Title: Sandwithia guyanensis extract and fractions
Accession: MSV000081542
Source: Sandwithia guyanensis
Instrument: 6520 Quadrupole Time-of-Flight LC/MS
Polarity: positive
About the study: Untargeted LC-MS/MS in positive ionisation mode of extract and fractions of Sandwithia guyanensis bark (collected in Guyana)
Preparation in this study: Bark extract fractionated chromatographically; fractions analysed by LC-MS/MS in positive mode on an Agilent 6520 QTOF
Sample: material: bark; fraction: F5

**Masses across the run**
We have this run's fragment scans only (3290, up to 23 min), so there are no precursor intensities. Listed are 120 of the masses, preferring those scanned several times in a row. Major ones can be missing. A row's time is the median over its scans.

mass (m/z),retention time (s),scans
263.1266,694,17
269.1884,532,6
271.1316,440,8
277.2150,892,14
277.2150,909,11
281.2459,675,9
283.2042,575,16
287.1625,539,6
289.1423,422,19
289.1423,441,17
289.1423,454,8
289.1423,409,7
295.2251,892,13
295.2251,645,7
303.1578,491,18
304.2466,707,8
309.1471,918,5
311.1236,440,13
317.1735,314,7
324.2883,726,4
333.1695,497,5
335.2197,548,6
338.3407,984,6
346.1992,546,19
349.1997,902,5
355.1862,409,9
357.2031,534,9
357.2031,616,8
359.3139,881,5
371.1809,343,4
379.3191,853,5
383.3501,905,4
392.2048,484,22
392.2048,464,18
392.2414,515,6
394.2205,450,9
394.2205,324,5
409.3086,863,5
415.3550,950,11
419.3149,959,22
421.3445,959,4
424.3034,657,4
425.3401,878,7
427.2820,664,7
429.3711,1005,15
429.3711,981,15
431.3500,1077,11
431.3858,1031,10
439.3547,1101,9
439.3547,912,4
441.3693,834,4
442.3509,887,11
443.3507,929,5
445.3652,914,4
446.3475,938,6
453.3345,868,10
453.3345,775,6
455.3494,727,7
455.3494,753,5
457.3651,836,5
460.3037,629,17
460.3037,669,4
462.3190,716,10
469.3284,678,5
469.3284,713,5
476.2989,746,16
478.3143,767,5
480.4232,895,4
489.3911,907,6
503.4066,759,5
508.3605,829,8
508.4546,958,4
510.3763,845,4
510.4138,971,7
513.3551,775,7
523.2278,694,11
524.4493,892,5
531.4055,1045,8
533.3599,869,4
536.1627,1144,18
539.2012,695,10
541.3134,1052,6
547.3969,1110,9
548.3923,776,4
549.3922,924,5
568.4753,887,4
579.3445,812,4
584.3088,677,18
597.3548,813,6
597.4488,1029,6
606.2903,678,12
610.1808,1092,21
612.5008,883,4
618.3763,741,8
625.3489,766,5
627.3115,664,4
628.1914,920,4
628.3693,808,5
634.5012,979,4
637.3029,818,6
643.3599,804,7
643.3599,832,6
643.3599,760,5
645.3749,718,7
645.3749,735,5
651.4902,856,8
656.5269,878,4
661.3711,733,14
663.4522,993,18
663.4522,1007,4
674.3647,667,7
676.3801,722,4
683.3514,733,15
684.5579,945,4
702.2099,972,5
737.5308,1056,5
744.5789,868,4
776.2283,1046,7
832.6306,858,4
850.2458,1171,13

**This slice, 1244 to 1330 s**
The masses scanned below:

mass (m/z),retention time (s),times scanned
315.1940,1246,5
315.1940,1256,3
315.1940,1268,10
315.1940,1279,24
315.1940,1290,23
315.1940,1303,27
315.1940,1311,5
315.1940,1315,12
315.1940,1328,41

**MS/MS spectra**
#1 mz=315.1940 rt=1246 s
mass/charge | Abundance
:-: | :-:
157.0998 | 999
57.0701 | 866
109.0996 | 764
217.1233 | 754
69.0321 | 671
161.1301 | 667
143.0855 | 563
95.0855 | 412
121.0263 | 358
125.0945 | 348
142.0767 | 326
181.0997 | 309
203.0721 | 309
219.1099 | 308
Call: Best ion formula, uncertain: C20H27O3+.

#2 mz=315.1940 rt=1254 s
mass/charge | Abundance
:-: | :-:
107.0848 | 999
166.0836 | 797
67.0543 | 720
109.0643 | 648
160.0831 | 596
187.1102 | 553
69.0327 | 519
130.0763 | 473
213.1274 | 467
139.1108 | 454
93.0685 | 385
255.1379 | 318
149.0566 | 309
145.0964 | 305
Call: The ion is C20H27O3+.
Annotated peaks:
- m/z 67.0543 C5H7+
- m/z 69.0327 C4H5O+
- m/z 107.0848 C8H11+
- m/z 109.0643 C7H9O+
- m/z 139.1108 C9H15O+
- m/z 213.1274 C15H17O+
- m/z 255.1379 C17H19O2+ (C3H8O lost)
Chance of each structure for C20H26O3 [M+H]+:
- 4-Oxoretinoic acid, CC(C=CC1=C(C)C(=O)CCC1(C)C)=CC=CC(C)=CC(=O)O (0.09)
- Momilactone A, C=CC1(C)CCC2C(=CC3OC(=O)C4(C)C(=O)CCC2(C)C34)C1 (0.05)
- none of these (0.86)

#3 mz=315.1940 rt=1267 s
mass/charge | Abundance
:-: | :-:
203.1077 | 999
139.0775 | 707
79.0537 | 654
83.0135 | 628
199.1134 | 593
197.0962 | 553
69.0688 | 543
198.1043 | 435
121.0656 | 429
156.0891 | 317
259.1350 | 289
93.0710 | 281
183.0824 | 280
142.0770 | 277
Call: The ion is C20H27O3+.
Annotated peaks:
- m/z 79.0537 C6H7+
- m/z 83.0135 C4H3O2+
- m/z 121.0656 C8H9O+
- m/z 142.0770 C11H10+•
- m/z 197.0962 C14H13O+
- m/z 198.1043 C14H14O+•
- m/z 203.1077 C13H15O2+

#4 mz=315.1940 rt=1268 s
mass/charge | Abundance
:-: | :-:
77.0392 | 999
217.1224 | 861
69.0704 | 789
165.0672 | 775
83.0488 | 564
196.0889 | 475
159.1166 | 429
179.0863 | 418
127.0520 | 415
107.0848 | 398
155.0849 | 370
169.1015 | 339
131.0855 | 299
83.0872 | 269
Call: The ion is C20H27O3+.
Annotated peaks:
- m/z 69.0704 C5H9+
- m/z 77.0392 C6H5+
- m/z 83.0488 C5H7O+
- m/z 107.0848 C8H11+
- m/z 131.0855 C10H11+
- m/z 155.0849 C12H11+
- m/z 159.1166 C12H15+
- m/z 169.1015 C13H13+
- m/z 196.0889 C14H12O+•
- m/z 217.1224 C14H17O2+ (C6H10O lost)

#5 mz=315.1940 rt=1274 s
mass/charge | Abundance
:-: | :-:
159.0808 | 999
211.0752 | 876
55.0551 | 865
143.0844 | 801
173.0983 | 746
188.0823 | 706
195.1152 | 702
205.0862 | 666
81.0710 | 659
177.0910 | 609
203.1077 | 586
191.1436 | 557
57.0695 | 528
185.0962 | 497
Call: The ion is C20H27O3+.
Annotated peaks:
- m/z 55.0551 C4H7+
- m/z 57.0695 C4H9+
- m/z 159.0808 C11H11O+
- m/z 177.0910 C11H13O2+
- m/z 185.0962 C13H13O+
- m/z 188.0823 C12H12O2+•
- m/z 191.1436 C13H19O+
- m/z 203.1077 C13H15O2+
- m/z 205.0862 C12H13O3+
Chance of each structure for C20H26O3 [M+H]+:
- Jolkinolide A, CC1=C2C(=CC3C4(C)CCCC(C)(C)C4CCC34OC24)OC1=O (0.10)
- none of these (0.90)

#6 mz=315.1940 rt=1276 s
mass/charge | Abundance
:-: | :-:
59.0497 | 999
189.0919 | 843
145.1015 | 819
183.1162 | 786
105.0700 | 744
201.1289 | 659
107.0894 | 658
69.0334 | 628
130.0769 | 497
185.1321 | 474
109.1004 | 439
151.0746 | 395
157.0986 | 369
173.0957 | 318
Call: The ion is C20H27O3+.
Annotated peaks:
- m/z 59.0497 C3H7O+
- m/z 69.0334 C4H5O+
- m/z 105.0700 C8H9+
- m/z 109.1004 C8H13+
- m/z 130.0769 C10H10+•
- m/z 145.1015 C11H13+
- m/z 151.0746 C9H11O2+
- m/z 173.0957 C12H13O+
- m/z 183.1162 C14H15+
- m/z 185.1321 C14H17+
- m/z 189.0919 C12H13O2+

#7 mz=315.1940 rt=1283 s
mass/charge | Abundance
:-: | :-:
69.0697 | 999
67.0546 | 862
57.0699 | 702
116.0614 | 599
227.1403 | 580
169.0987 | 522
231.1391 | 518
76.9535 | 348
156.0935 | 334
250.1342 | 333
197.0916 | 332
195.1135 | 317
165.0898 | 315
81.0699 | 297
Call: The ion is C20H27O3+.
Annotated peaks:
- m/z 57.0699 C4H9+
- m/z 67.0546 C5H7+
- m/z 69.0697 C5H9+
- m/z 81.0699 C6H9+
- m/z 116.0614 C9H8+•
- m/z 156.0935 C12H12+•
- m/z 231.1391 C15H19O2+ (C5H8O lost)
- m/z 250.1342 C18H18O+•

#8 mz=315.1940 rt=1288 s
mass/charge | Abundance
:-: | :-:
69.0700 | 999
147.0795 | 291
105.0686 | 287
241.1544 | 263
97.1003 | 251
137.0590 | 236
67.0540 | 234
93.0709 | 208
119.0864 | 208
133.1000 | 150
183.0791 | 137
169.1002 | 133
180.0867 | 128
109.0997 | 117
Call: The ion is C20H27O3+.
Annotated peaks:
- m/z 67.0540 C5H7+
- m/z 69.0700 C5H9+
- m/z 93.0709 C7H9+
- m/z 97.1003 C7H13+
- m/z 119.0864 C9H11+
- m/z 137.0590 C8H9O2+
Chance of each structure for C20H26O3 [M+H]+:
- Jolkinolide A, CC1=C2C(=CC3C4(C)CCCC(C)(C)C4CCC34OC24)OC1=O (0.14)
- none of these (0.86)

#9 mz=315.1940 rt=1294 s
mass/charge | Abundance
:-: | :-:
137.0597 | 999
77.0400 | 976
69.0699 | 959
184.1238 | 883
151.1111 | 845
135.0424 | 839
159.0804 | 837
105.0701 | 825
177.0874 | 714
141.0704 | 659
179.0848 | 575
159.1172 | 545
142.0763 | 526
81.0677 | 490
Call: The ion is C20H27O3+.
Annotated peaks:
- m/z 69.0699 C5H9+
- m/z 105.0701 C8H9+
- m/z 137.0597 C8H9O2+
- m/z 141.0704 C11H9+
- m/z 151.1111 C10H15O+
- m/z 159.0804 C11H11O+
- m/z 159.1172 C12H15+
- m/z 184.1238 C14H16+•

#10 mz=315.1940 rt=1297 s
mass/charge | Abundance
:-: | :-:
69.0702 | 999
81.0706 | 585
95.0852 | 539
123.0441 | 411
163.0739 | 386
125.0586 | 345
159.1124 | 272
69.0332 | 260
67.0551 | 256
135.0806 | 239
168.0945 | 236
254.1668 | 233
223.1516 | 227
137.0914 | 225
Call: The ion is C20H27O3+.
Annotated peaks:
- m/z 67.0551 C5H7+
- m/z 69.0332 C4H5O+
- m/z 69.0702 C5H9+
- m/z 81.0706 C6H9+
- m/z 95.0852 C7H11+
- m/z 123.0441 C7H7O2+
- m/z 135.0806 C9H11O+
- m/z 254.1668 C18H22O+•
Chance of each structure for C20H26O3 [M+H]+:
- 4-Oxoretinoic acid, CC(C=CC1=C(C)C(=O)CCC1(C)C)=CC=CC(C)=CC(=O)O (0.19)
- CC(C)=CCCC(C)=CC1CC1(C=O)C1CC=C(C=O)C1C=O (0.08)
- CC(C)=CCCC(C)=CC1CC12COC(=O)C1C(C=O)=CCC12 (0.04)
- none of these (0.69)

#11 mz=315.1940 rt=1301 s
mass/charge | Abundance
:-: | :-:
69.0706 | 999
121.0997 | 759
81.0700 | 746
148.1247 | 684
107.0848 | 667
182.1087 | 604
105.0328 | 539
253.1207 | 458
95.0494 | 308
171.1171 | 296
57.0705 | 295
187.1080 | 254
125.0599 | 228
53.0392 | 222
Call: The ion is C20H27O3+.
Annotated peaks:
- m/z 53.0392 C4H5+
- m/z 57.0705 C4H9+
- m/z 69.0706 C5H9+
- m/z 81.0700 C6H9+
- m/z 95.0494 C6H7O+
- m/z 105.0328 C7H5O+
- m/z 107.0848 C8H11+
- m/z 125.0599 C7H9O2+
- m/z 148.1247 C11H16+•
- m/z 171.1171 C13H15+
- m/z 182.1087 C14H14+•
Chance of each structure for C20H26O3 [M+H]+:
- Jolkinolide A, CC1=C2C(=CC3C4(C)CCCC(C)(C)C4CCC34OC24)OC1=O (0.07)
- CC(C)=CCCC(C)=CC1CC1(C=O)C1CC=C(C=O)C1C=O (0.07)
- none of these (0.86)

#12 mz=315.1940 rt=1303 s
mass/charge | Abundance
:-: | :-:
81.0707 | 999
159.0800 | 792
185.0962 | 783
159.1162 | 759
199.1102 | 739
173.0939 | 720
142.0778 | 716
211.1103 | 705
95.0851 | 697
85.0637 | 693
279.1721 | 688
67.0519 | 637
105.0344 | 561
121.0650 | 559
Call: The ion is C20H27O3+.
Annotated peaks:
- m/z 81.0707 C6H9+
- m/z 95.0851 C7H11+
- m/z 105.0344 C7H5O+
- m/z 121.0650 C8H9O+
- m/z 142.0778 C11H10+•
- m/z 159.0800 C11H11O+
- m/z 159.1162 C12H15+
- m/z 185.0962 C13H13O+
Chance of each structure for C20H26O3 [M+H]+:
- CC(=O)OC12C=CC(=O)C=C1CCC1C3CCCC3(C)CCC12 (0.13)
- none of these (0.87)

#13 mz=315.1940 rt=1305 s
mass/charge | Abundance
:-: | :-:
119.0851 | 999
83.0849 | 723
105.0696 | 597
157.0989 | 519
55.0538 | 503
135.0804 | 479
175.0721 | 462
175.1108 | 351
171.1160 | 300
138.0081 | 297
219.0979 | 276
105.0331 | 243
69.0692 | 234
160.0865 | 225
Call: The ion is C20H27O3+.
Annotated peaks:
- m/z 55.0538 C4H7+
- m/z 69.0692 C5H9+
- m/z 83.0849 C6H11+
- m/z 105.0331 C7H5O+
- m/z 105.0696 C8H9+
- m/z 119.0851 C9H11+
- m/z 135.0804 C9H11O+
- m/z 171.1160 C13H15+

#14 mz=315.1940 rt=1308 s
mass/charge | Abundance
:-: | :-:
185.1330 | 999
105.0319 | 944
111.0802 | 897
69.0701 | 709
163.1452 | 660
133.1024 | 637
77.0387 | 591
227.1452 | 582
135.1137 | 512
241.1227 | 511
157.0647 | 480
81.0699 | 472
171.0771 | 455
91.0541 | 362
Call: The ion is C20H27O3+.
Annotated peaks:
- m/z 69.0701 C5H9+
- m/z 77.0387 C6H5+
- m/z 81.0699 C6H9+
- m/z 91.0541 C7H7+
- m/z 111.0802 C7H11O+
- m/z 157.0647 C11H9O+
- m/z 185.1330 C14H17+
- m/z 241.1227 C16H17O2+ (C4H10O lost)

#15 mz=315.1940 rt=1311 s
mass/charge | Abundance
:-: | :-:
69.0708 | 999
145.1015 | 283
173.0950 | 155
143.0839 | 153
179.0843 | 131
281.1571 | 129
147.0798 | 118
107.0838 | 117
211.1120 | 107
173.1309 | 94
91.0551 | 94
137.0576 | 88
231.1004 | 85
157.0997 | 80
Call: The ion is C20H27O3+.
Annotated peaks:
- m/z 69.0708 C5H9+
- m/z 91.0551 C7H7+
- m/z 145.1015 C11H13+
- m/z 147.0798 C10H11O+
- m/z 211.1120 C15H15O+

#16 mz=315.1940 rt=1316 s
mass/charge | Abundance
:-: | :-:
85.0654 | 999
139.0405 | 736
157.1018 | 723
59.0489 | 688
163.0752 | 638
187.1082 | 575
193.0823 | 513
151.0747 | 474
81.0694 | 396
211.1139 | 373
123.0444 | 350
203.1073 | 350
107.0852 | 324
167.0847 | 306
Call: The ion is C20H27O3+.
Annotated peaks:
- m/z 59.0489 C3H7O+
- m/z 81.0694 C6H9+
- m/z 85.0654 C5H9O+
- m/z 107.0852 C8H11+
- m/z 123.0444 C7H7O2+
- m/z 151.0747 C9H11O2+
- m/z 157.1018 C12H13+
- m/z 163.0752 C10H11O2+
- m/z 167.0847 C13H11+
- m/z 203.1073 C13H15O2+

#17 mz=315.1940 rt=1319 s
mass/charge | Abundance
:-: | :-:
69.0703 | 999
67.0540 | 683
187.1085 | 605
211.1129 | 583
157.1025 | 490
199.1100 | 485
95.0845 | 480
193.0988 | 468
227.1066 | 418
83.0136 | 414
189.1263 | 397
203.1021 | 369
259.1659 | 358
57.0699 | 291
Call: C20H27O3+; most likely C20H26O3 as [M+H]+. No structure assigned.

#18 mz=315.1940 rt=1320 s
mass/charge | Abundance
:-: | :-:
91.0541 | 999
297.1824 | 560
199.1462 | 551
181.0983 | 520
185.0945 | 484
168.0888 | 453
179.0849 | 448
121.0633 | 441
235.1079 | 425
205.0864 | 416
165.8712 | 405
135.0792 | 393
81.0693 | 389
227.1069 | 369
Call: The ion is C20H27O3+.

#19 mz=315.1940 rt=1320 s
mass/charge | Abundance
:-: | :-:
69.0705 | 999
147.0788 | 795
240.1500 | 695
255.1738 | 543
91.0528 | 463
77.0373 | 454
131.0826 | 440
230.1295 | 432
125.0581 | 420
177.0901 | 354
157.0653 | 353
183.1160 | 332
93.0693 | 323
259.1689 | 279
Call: The ion is C20H27O3+.

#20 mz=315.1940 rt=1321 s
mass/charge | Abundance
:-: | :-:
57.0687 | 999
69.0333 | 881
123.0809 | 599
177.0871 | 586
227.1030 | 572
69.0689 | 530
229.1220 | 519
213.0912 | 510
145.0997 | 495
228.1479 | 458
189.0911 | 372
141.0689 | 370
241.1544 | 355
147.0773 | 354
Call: The ion is C20H27O3+.

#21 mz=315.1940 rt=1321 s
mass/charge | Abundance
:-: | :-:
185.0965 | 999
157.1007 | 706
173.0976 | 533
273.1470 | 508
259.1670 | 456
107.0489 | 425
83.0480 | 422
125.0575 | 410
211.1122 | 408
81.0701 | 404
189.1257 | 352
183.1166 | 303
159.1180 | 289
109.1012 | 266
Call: The ion is C20H27O3+.

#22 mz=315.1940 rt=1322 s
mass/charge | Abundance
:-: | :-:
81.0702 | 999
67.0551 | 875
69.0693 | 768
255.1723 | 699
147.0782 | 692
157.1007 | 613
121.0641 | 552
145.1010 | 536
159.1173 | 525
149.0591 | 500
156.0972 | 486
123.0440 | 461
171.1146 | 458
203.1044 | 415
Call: The ion is C20H27O3+.
Annotated peaks:
- m/z 67.0551 C5H7+
- m/z 69.0693 C5H9+
- m/z 81.0702 C6H9+
- m/z 121.0641 C8H9O+
- m/z 123.0440 C7H7O2+
- m/z 145.1010 C11H13+
- m/z 149.0591 C9H9O2+
- m/z 157.1007 C12H13+
- m/z 159.1173 C12H15+

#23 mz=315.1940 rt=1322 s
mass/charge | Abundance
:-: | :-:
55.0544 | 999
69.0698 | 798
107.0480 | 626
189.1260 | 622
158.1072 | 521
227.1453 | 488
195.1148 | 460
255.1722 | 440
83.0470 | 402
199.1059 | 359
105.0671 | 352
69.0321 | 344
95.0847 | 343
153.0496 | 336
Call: The ion is C20H27O3+.

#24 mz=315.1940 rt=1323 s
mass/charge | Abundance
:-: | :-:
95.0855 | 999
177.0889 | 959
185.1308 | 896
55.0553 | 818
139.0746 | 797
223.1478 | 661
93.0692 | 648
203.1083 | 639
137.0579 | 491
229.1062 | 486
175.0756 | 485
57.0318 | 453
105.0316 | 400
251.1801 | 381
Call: The ion is C20H27O3+.

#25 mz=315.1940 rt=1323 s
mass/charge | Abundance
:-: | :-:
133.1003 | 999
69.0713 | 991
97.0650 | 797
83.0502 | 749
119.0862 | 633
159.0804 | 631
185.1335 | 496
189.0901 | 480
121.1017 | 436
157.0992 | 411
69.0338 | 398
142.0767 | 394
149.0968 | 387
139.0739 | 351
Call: C20H27O3+; most likely C20H26O3 as [M+H]+. No structure assigned.
Annotated peaks:
- m/z 69.0338 C4H5O+
- m/z 97.0650 C6H9O+
- m/z 119.0862 C9H11+
- m/z 133.1003 C10H13+
- m/z 149.0968 C10H13O+
- m/z 159.0804 C11H11O+
- m/z 185.1335 C14H17+
- m/z 189.0901 C12H13O2+
Chance of each structure for C20H26O3 [M+H]+:
- Jolkinolide A, CC1=C2C(=CC3C4(C)CCCC(C)(C)C4CCC34OC24)OC1=O (0.20)
- CC1CC2=CC(=O)CCC2(C=O)C2CCC3(C)C(=O)CCC3C12 (0.04)
- none of these (0.76)

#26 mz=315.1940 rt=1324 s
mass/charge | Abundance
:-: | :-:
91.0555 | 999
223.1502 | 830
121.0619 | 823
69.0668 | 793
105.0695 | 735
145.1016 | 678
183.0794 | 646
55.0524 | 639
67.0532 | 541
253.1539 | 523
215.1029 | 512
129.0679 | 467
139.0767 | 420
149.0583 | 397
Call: Best ion formula, uncertain: C20H27O3+.

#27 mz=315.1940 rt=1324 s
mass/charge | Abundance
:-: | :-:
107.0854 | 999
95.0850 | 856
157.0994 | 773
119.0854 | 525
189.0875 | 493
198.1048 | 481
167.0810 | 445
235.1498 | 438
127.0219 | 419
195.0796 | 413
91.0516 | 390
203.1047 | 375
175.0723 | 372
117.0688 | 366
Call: The ion is C20H27O3+.

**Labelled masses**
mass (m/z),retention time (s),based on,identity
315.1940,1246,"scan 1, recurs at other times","tentatively C20H27O3+ (perhaps background, or a peak's tail)"
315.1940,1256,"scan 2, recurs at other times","C20H27O3+ (perhaps background, or a peak's tail)"
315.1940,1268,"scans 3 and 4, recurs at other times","C20H27O3+ (perhaps background, or a peak's tail)"
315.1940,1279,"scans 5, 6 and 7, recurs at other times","C20H27O3+ (perhaps background, or a peak's tail)"
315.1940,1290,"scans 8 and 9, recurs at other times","C20H27O3+ (perhaps background, or a peak's tail)"
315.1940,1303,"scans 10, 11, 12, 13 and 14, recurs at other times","C20H27O3+ (perhaps background, or a peak's tail)"
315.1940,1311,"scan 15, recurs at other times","C20H27O3+ (perhaps background, or a peak's tail)"
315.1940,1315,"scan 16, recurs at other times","C20H27O3+ (perhaps background, or a peak's tail)"
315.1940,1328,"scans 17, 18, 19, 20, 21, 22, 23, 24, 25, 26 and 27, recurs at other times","probably C20H26O3 [M+H]+ (perhaps background, or a peak's tail)"